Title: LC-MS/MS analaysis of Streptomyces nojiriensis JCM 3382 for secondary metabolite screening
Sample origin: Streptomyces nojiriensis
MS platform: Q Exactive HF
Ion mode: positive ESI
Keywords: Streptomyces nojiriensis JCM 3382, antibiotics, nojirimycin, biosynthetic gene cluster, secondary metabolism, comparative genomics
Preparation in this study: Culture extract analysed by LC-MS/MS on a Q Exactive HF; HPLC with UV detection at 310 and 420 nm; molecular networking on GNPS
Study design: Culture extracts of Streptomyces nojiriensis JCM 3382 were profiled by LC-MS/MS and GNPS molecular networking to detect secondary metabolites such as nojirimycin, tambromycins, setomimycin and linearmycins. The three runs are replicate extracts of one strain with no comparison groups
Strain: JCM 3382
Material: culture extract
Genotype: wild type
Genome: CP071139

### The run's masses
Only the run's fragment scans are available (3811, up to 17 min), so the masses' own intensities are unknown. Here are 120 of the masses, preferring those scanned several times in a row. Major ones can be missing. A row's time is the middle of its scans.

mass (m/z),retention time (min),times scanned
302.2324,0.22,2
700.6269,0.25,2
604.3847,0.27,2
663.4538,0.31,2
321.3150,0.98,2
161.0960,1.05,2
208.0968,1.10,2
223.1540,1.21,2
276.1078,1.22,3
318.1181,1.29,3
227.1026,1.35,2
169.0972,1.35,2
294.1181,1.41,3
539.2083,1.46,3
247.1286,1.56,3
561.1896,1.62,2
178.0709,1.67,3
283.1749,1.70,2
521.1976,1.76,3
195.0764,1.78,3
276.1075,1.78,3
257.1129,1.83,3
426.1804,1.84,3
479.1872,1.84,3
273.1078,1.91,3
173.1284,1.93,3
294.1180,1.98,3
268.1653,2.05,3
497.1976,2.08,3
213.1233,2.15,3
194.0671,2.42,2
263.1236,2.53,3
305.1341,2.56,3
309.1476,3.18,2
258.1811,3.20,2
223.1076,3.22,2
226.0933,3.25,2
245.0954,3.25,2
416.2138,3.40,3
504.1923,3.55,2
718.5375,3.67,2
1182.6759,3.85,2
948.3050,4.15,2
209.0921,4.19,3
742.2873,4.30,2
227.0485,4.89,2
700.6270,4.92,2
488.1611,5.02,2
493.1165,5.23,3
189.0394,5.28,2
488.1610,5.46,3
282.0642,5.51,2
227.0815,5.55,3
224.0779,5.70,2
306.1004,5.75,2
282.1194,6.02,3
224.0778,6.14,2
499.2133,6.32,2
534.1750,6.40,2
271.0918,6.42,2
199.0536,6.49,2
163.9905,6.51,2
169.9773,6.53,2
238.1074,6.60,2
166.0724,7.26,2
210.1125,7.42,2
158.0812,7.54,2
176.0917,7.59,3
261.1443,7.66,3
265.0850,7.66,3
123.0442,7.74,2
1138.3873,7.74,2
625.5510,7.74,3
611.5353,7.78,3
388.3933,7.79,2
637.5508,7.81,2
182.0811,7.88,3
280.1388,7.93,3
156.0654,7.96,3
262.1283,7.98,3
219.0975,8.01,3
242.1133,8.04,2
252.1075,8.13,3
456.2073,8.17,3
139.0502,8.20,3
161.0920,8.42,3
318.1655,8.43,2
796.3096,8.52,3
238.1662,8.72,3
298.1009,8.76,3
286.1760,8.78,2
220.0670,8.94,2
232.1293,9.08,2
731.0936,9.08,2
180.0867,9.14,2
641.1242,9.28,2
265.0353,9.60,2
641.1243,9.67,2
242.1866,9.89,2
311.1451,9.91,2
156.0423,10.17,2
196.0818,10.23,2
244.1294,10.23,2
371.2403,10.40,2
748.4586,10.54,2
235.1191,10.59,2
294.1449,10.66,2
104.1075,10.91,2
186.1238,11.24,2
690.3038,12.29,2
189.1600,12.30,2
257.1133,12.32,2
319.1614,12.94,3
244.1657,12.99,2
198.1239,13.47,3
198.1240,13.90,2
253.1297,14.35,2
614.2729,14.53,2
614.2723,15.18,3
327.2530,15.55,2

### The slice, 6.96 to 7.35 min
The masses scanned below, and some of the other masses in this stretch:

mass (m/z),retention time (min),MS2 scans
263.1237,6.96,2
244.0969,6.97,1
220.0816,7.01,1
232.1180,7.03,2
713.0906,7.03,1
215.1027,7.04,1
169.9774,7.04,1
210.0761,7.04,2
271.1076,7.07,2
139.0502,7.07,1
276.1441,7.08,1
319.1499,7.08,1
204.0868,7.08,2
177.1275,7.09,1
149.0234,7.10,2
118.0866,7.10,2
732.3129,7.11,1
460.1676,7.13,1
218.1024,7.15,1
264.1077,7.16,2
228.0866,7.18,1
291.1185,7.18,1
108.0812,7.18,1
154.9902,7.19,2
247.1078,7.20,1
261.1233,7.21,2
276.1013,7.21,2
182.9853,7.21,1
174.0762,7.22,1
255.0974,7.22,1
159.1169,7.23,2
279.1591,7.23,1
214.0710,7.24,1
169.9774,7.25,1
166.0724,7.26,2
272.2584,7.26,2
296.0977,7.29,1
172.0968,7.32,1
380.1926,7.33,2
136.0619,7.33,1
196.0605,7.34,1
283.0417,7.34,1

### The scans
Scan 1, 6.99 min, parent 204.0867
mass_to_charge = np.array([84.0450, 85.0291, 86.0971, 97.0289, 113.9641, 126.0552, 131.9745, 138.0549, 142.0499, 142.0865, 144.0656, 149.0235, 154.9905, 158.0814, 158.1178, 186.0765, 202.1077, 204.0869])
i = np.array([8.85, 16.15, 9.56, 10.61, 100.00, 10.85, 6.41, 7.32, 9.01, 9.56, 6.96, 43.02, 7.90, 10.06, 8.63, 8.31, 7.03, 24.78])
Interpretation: Composition C8H14NO5+; not identified further. Much of the strong signal is not assigned to this ion.

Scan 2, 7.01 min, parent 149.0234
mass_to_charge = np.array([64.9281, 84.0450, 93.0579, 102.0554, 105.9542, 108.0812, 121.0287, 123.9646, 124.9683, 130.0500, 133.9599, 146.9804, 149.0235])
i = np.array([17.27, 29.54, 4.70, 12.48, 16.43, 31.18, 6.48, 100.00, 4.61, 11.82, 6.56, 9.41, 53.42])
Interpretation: Composition C8H5O3+; not identified further. May be an in-source fragment. Much of the strong signal is not assigned to this ion.

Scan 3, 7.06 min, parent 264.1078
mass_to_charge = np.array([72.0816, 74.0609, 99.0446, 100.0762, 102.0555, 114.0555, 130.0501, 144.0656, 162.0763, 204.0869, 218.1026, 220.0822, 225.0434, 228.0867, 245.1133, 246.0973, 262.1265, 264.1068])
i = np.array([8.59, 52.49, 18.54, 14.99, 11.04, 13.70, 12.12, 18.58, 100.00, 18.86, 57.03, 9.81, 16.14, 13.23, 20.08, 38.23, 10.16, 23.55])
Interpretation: Ion C10H18NO7+, likely [M+H]+ of C10H17NO7; structure open. Likely class: Carboxylic acids and derivatives.
Structure candidates for C10H17NO7 [M+H]+, most likely first: CC(O)C(NC(CCCC(=O)O)C(=O)O)C(=O)O 0.16; none of these 0.84
Annotated peaks: 264.1068 = precursor; 246.0973 = C10H16NO6+ (loss of H2O); 228.0867 = C10H14NO5+ (loss of 2 H2O); 220.0822 = C8H14NO6+ (loss of C2H4O); 218.1026 = C9H16NO5+ (loss of CH2O2); 204.0869 = C8H14NO5+ (loss of C2H4O2); 162.0763 = C6H12NO4+; 144.0656 = C6H10NO3+; 130.0501 = C5H8NO3+; 114.0555 = C5H8NO2+; 102.0555 = C4H8NO2+; 100.0762 = C5H10NO+; 99.0446 = C5H7O2+; 74.0609 = C3H8NO+; 72.0816 = C4H10N+

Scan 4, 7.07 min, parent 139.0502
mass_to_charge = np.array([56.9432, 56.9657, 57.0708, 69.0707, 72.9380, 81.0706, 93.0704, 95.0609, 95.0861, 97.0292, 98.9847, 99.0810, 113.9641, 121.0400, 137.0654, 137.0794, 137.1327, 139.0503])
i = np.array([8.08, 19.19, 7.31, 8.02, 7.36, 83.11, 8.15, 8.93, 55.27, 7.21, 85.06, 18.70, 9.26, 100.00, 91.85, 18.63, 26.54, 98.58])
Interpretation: Ion C6H7N2O2+, likely [M+H]+ of C6H6N2O2; structure open. Much of the strong signal is not assigned to this ion.

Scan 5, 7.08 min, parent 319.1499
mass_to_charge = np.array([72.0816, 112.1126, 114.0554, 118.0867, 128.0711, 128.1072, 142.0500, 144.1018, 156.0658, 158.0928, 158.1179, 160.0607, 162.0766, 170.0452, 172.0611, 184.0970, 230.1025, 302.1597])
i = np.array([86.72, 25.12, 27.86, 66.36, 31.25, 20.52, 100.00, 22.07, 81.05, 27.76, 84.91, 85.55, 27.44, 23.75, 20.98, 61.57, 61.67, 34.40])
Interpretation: Best ion formula, uncertain: C13H23N2O7+.
Annotated peaks: 230.1025 = C10H16NO5+ (loss of C3H7NO2); 184.0970 = C9H14NO3+; 172.0611 = C7H10NO4+; 170.0452 = C7H8NO4+; 162.0766 = C6H12NO4+; 160.0607 = C6H10NO4+; 158.1179 = C8H16NO2+; 156.0658 = C7H10NO3+; 144.1018 = C7H14NO2+; 142.0500 = C6H8NO3+; 128.1072 = C7H14NO+; 128.0711 = C6H10NO2+; 118.0867 = C5H12NO2+; 114.0554 = C5H8NO2+; 112.1126 = C7H14N+; 72.0816 = C4H10N+

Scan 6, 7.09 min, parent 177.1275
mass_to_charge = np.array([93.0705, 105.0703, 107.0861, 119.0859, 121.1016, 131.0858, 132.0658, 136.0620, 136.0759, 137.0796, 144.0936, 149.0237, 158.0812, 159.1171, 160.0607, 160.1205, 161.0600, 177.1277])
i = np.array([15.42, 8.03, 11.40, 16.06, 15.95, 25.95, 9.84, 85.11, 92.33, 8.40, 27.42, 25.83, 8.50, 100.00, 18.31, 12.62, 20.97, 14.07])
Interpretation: Ion C12H17O+, likely [M+H]+ of C12H16O; structure open. Much of the strong signal is not assigned to this ion.

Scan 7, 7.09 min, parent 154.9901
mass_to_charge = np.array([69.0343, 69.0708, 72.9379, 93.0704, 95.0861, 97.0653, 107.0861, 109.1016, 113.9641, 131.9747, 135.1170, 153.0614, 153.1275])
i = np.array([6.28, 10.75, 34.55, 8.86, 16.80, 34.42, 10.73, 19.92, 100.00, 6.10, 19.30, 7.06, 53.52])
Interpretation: Unassigned.

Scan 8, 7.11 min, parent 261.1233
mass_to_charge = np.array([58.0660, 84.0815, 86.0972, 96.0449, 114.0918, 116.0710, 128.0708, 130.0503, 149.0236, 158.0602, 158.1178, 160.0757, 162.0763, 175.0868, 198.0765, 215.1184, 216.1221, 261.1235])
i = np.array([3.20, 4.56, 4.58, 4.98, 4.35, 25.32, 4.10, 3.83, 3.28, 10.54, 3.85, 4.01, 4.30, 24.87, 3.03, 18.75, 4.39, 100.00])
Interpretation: Ion C14H17N2O3+, likely [M+H]+ of C14H16N2O3; structure open.
Structure candidates for C14H16N2O3 [M+H]+, most likely first: CC1(C)NC(C(=O)O)CC12C(O)=Nc1ccccc12 (in silico) 0.13; CCC1NC(C(=O)O)CC12C(=O)Nc1ccccc12 (in silico) 0.05; none of these 0.82
Annotated peaks: 261.1235 = precursor; 215.1184 = C13H15N2O+ (loss of CH2O2); 175.0868 = C10H11N2O+ (loss of C4H6O2); 160.0757 = C10H10NO+; 158.0602 = C10H8NO+; 149.0236 = C8H5O3+; 130.0503 = C5H8NO3+; 128.0708 = C6H10NO2+; 116.0710 = C5H10NO2+; 114.0918 = C6H12NO+; 96.0449 = C5H6NO+; 86.0972 = C5H12N+; 84.0815 = C5H10N+; 58.0660 = C3H8N+

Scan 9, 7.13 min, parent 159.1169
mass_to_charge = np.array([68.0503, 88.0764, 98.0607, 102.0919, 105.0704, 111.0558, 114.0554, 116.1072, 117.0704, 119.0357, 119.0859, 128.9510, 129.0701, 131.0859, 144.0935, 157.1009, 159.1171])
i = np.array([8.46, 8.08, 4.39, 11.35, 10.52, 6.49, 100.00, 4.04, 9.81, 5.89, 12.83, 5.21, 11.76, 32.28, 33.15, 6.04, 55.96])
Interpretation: Composition C12H15+; not identified further. This scan alone may not settle the call.

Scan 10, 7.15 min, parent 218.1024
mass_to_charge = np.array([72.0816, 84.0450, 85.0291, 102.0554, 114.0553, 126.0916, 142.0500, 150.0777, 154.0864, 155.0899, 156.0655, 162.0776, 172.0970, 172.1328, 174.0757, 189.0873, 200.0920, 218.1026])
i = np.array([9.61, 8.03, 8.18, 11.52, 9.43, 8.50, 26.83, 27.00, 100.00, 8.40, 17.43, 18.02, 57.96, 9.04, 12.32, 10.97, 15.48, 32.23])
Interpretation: Ion C9H16NO5+, likely [M+H]+ of C9H15NO5; structure open. Likely class: Carboxylic acids and derivatives.
Annotated peaks: 218.1026 = precursor; 200.0920 = C9H14NO4+ (loss of H2O); 174.0757 = C7H12NO4+ (loss of C2H4O); 172.0970 = C8H14NO3+ (loss of CH2O2); 162.0776 = C6H12NO4+ (loss of C3H4O); 156.0655 = C7H10NO3+ (loss of C2H6O2); 154.0864 = C8H12NO2+ (loss of CH2O2 + H2O); 142.0500 = C6H8NO3+ (loss of C3H8O2); 126.0916 = C7H12NO+ (loss of C2H4O4); 114.0553 = C5H8NO2+; 102.0554 = C4H8NO2+; 85.0291 = C4H5O2+; 84.0450 = C4H6NO+; 72.0816 = C4H10N+

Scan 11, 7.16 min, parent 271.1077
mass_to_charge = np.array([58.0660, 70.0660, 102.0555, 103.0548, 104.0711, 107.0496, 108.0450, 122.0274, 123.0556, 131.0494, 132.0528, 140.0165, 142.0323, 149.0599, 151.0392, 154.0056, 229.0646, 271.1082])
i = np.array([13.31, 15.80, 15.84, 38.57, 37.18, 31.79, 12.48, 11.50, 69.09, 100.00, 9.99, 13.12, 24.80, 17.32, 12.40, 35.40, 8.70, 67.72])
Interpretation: Ion C15H15N2O3+, likely [M+H]+ of C15H14N2O3; structure open.
Annotated peaks: 271.1082 = precursor; 151.0392 = C8H7O3+; 149.0599 = C9H9O2+; 131.0494 = C9H7O+; 123.0556 = C6H7N2O+; 108.0450 = C6H6NO+; 107.0496 = C7H7O+; 103.0548 = C8H7+; 102.0555 = C4H8NO2+; 70.0660 = C4H8N+; 58.0660 = C3H8N+

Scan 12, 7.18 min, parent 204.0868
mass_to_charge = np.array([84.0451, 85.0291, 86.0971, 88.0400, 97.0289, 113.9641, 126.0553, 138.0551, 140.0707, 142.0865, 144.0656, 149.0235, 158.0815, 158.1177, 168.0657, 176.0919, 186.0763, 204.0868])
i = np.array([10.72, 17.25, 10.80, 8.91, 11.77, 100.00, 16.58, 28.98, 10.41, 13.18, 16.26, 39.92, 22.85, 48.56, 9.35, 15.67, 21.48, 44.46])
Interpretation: Composition C8H14NO5+; not identified further.
Annotated peaks: 204.0868 = precursor; 186.0763 = C8H12NO4+ (loss of H2O); 176.0919 = C7H14NO4+ (loss of CO); 168.0657 = C8H10NO3+ (loss of 2 H2O); 158.0815 = C7H12NO3+ (loss of CH2O2); 144.0656 = C6H10NO3+ (loss of C2H4O2); 142.0865 = C7H12NO2+ (loss of CH2O3); 140.0707 = C7H10NO2+ (loss of CH2O2 + H2O); 138.0551 = C7H8NO2+; 126.0553 = C6H8NO2+ (loss of C2H6O3); 97.0289 = C5H5O2+; 88.0400 = C3H6NO2+; 86.0971 = C5H12N+; 85.0291 = C4H5O2+; 84.0451 = C4H6NO+

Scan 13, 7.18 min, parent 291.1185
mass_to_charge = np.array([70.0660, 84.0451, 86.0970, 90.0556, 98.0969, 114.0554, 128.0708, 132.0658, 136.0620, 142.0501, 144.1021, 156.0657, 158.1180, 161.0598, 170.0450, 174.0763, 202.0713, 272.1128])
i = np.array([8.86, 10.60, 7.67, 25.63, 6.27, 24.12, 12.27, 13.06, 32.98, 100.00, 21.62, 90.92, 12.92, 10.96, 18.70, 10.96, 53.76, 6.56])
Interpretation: Best ion formula, uncertain: C11H19N2O7+.
Annotated peaks: 202.0713 = C8H12NO5+ (loss of C3H7NO2); 174.0763 = C7H12NO4+; 170.0450 = C7H8NO4+; 161.0598 = C10H9O2+; 158.1180 = C8H16NO2+; 156.0657 = C7H10NO3+; 144.1021 = C7H14NO2+; 142.0501 = C6H8NO3+; 132.0658 = C5H10NO3+; 128.0708 = C6H10NO2+; 114.0554 = C5H8NO2+; 98.0969 = C6H12N+; 90.0556 = C3H8NO2+; 86.0970 = C5H12N+; 84.0451 = C4H6NO+; 70.0660 = C4H8N+

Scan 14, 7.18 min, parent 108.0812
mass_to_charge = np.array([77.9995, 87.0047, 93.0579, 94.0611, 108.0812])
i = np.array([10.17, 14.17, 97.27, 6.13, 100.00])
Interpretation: [M+H]+ of C7H9N; probably N-Methylaniline, CNc1ccccc1 or a near isomer.
Structure candidates for C7H9N [M+H]+, most likely first: N-Methylaniline, CNc1ccccc1 0.46; none of these 0.54
Annotated peaks: 108.0812 = precursor; 93.0579 = C6H7N+•

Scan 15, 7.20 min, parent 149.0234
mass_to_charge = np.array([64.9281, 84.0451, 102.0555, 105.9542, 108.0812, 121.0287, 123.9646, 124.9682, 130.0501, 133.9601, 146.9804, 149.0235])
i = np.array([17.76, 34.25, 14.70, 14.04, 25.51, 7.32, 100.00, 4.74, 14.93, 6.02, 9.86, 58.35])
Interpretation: Composition C8H5O3+; not identified further. May be an in-source fragment. Much of the strong signal is not assigned to this ion.

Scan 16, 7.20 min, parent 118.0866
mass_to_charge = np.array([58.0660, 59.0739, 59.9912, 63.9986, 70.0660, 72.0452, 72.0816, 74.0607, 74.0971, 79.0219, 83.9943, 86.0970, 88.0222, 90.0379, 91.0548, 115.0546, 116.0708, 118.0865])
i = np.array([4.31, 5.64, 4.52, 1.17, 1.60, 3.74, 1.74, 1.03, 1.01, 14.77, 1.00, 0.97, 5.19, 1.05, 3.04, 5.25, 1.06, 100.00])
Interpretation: Best ion formula, uncertain: C5H12NO2+.

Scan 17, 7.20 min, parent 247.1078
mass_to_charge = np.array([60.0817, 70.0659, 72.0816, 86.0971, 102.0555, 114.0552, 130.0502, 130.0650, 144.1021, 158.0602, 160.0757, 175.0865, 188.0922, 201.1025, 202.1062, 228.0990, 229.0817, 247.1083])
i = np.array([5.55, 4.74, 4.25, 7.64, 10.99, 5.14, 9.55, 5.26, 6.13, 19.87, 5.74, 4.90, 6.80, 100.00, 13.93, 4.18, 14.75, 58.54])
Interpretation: Ion C13H15N2O3+, likely [M+H]+ of C13H14N2O3; structure open. Likely class: Carboxylic acids and derivatives.
Annotated peaks: 247.1083 = precursor; 201.1025 = C12H13N2O+ (loss of CH2O2); 175.0865 = C10H11N2O+ (loss of C3H4O2); 160.0757 = C10H10NO+ (loss of C3H5NO2); 158.0602 = C10H8NO+ (loss of C3H7NO2); 130.0650 = C9H8N+; 130.0502 = C5H8NO3+; 114.0552 = C5H8NO2+; 102.0555 = C4H8NO2+; 72.0816 = C4H10N+; 70.0659 = C4H8N+; 60.0817 = C3H10N+

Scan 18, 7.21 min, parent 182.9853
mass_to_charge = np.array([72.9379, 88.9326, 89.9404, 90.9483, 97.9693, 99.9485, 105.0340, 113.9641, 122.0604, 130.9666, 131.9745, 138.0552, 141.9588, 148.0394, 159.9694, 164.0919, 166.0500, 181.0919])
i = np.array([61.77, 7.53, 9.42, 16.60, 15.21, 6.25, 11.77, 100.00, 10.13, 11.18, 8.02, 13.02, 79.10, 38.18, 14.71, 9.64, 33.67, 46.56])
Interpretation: No annotation.

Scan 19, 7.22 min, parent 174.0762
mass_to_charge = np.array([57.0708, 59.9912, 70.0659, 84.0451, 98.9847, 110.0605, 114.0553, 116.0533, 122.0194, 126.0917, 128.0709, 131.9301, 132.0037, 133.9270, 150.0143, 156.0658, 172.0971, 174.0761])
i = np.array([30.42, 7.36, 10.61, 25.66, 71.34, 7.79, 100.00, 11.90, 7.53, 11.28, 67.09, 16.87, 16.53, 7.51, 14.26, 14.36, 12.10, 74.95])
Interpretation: Ion C7H12NO4+, likely [M+H]+ of C7H11NO4; structure open. Likely class: Carboxylic acids and derivatives.
Annotated peaks: 174.0761 = precursor; 156.0658 = C7H10NO3+ (loss of H2O); 128.0709 = C6H10NO2+ (loss of CH2O2); 114.0553 = C5H8NO2+ (loss of C2H4O2); 110.0605 = C6H8NO+ (loss of CH2O2 + H2O); 84.0451 = C4H6NO+ (loss of C3H6O3); 70.0659 = C4H8N+; 57.0708 = C4H9+

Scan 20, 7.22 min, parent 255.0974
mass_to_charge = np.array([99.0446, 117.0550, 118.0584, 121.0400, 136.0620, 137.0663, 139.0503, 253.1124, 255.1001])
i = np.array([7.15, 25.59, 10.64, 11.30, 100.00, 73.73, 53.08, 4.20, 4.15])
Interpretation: Best ion formula, uncertain: C11H15N2O5+. This ion alone may not settle the call.

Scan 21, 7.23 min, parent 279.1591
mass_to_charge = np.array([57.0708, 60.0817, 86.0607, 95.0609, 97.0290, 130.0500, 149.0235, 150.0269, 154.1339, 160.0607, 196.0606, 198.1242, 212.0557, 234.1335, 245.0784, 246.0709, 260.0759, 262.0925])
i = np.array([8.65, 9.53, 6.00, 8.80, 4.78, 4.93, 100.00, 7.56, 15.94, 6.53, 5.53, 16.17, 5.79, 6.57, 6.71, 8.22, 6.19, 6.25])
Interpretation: Composition C16H23O4+; not identified further. Likely class: Benzene and substituted derivatives.
Structure candidates for C16H22O4 [M+H]+, most likely first: Dibutyl phthalate, CCCCOC(=O)c1ccccc1C(=O)OCCCC 0.20; Diisobutyl phthalate, CC(C)COC(=O)c1ccccc1C(=O)OCC(C)C 0.05; Octyl hydrogen phthalate, CCCCCCCCOC(=O)c1ccccc1C(=O)O 0.05; none of these 0.70
Annotated peaks: 149.0235 = C8H5O3+; 97.0290 = C5H5O2+; 57.0708 = C4H9+

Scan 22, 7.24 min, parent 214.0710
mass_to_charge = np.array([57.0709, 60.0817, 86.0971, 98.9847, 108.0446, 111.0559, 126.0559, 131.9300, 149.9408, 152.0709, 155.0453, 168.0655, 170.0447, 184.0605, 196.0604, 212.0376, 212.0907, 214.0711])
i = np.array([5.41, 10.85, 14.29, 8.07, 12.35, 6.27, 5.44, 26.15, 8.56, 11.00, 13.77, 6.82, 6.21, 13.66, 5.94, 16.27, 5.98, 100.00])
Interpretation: Ion C9H12NO5+, likely [M+H]+ of C9H11NO5; structure open.

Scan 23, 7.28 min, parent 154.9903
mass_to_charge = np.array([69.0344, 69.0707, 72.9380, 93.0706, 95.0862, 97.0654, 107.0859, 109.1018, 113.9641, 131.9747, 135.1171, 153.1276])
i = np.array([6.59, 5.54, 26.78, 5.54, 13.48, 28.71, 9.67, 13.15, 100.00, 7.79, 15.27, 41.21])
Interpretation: Unknown.

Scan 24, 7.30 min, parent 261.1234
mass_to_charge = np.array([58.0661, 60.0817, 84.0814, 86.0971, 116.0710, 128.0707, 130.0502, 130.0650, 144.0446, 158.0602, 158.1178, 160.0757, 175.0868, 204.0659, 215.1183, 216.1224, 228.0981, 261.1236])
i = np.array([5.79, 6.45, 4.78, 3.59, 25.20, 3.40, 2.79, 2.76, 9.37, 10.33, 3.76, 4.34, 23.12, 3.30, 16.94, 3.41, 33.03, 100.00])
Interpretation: Best ion formula, uncertain: C14H17N2O3+. The call may need more than this one scan.
Annotated peaks: 261.1236 = precursor; 215.1183 = C13H15N2O+ (loss of CH2O2); 204.0659 = C11H10NO3+ (loss of C3H7N); 175.0868 = C10H11N2O+ (loss of C4H6O2); 160.0757 = C10H10NO+; 158.0602 = C10H8NO+; 144.0446 = C9H6NO+; 130.0650 = C9H8N+; 130.0502 = C5H8NO3+; 128.0707 = C6H10NO2+; 116.0710 = C5H10NO2+; 86.0971 = C5H12N+; 84.0814 = C5H10N+; 60.0817 = C3H10N+; 58.0661 = C3H8N+

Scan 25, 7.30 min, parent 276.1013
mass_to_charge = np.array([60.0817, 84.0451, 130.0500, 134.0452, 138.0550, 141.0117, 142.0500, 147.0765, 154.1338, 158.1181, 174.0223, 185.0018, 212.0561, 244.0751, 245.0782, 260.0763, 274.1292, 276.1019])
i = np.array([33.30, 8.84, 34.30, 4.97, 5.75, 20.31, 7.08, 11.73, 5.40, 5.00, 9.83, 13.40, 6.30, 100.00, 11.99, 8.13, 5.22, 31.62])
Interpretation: Neutral losses: CH4O to 244.0751. Small ions: 158.1181 C8H16NO2+, 147.0765 C5H11N2O3+, 142.0500 C6H8NO3+, 138.0550 C7H8NO2+, 130.0500 C5H8NO3+, 84.0451 C4H6NO+.

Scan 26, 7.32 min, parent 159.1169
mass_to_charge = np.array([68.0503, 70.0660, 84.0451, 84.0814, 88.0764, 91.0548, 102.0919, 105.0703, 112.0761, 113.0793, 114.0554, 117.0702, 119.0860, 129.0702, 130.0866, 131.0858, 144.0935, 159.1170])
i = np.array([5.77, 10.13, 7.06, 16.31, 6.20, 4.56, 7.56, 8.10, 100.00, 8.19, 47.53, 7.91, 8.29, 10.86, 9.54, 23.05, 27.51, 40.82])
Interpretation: Neutral losses: C2H4 to 131.0858. Small ions: 131.0858 C10H11+, 129.0702 C10H9+, 119.0860 C9H11+, 117.0702 C9H9+, 105.0703 C8H9+.

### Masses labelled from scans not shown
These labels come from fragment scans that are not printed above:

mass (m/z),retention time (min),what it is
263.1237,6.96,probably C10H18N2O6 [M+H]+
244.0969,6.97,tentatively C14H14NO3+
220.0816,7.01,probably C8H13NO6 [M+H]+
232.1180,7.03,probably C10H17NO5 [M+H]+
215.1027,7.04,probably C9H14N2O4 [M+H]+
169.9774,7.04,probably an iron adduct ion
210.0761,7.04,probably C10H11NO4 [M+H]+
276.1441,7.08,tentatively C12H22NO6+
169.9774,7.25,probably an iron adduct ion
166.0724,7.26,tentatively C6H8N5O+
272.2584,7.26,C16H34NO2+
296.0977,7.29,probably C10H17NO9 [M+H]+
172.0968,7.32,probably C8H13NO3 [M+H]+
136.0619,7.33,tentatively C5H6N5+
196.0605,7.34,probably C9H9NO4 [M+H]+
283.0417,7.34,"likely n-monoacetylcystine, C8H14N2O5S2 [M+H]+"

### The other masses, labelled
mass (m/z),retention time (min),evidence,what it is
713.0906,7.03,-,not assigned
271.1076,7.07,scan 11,probably C15H14N2O3 [M+H]+
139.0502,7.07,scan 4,probably C6H6N2O2 [M+H]+ (the spectrum may be mixed)
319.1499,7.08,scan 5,tentatively C13H23N2O7+
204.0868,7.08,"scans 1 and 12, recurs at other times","probably C8H14NO5+ (the spectrum may be mixed) (perhaps background, or a peak's tail)"
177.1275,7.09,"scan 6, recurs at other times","probably C12H16O [M+H]+ (the spectrum may be mixed) (perhaps background, or a peak's tail)"
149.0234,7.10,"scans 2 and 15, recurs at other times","probably C8H5O3+ (the spectrum may be mixed) (perhaps background, or a peak's tail)"
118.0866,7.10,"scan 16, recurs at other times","tentatively C5H12NO2+ (perhaps background, or a peak's tail)"
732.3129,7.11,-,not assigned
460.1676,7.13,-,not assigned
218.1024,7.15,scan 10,probably C9H15NO5 [M+H]+
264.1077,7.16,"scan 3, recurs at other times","probably C10H17NO7 [M+H]+ (perhaps background, or a peak's tail)"
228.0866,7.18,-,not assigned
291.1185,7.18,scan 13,tentatively C11H19N2O7+
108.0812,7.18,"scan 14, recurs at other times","likely N-Methylaniline or an isomer, C7H9N [M+H]+ (perhaps background, or a peak's tail)"
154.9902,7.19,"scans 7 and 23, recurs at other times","not assigned (perhaps background, or a peak's tail)"
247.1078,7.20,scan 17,probably C13H14N2O3 [M+H]+
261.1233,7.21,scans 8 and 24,probably C14H16N2O3 [M+H]+
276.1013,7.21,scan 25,not assigned
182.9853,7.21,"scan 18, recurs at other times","not assigned (perhaps background, or a peak's tail)"
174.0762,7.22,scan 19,probably C7H11NO4 [M+H]+
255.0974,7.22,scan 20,tentatively C11H15N2O5+
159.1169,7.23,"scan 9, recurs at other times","probably C12H15+ (perhaps background, or a peak's tail)"
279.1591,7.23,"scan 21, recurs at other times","C16H23O4+ (perhaps background, or a peak's tail)"
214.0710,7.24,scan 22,probably C9H11NO5 [M+H]+
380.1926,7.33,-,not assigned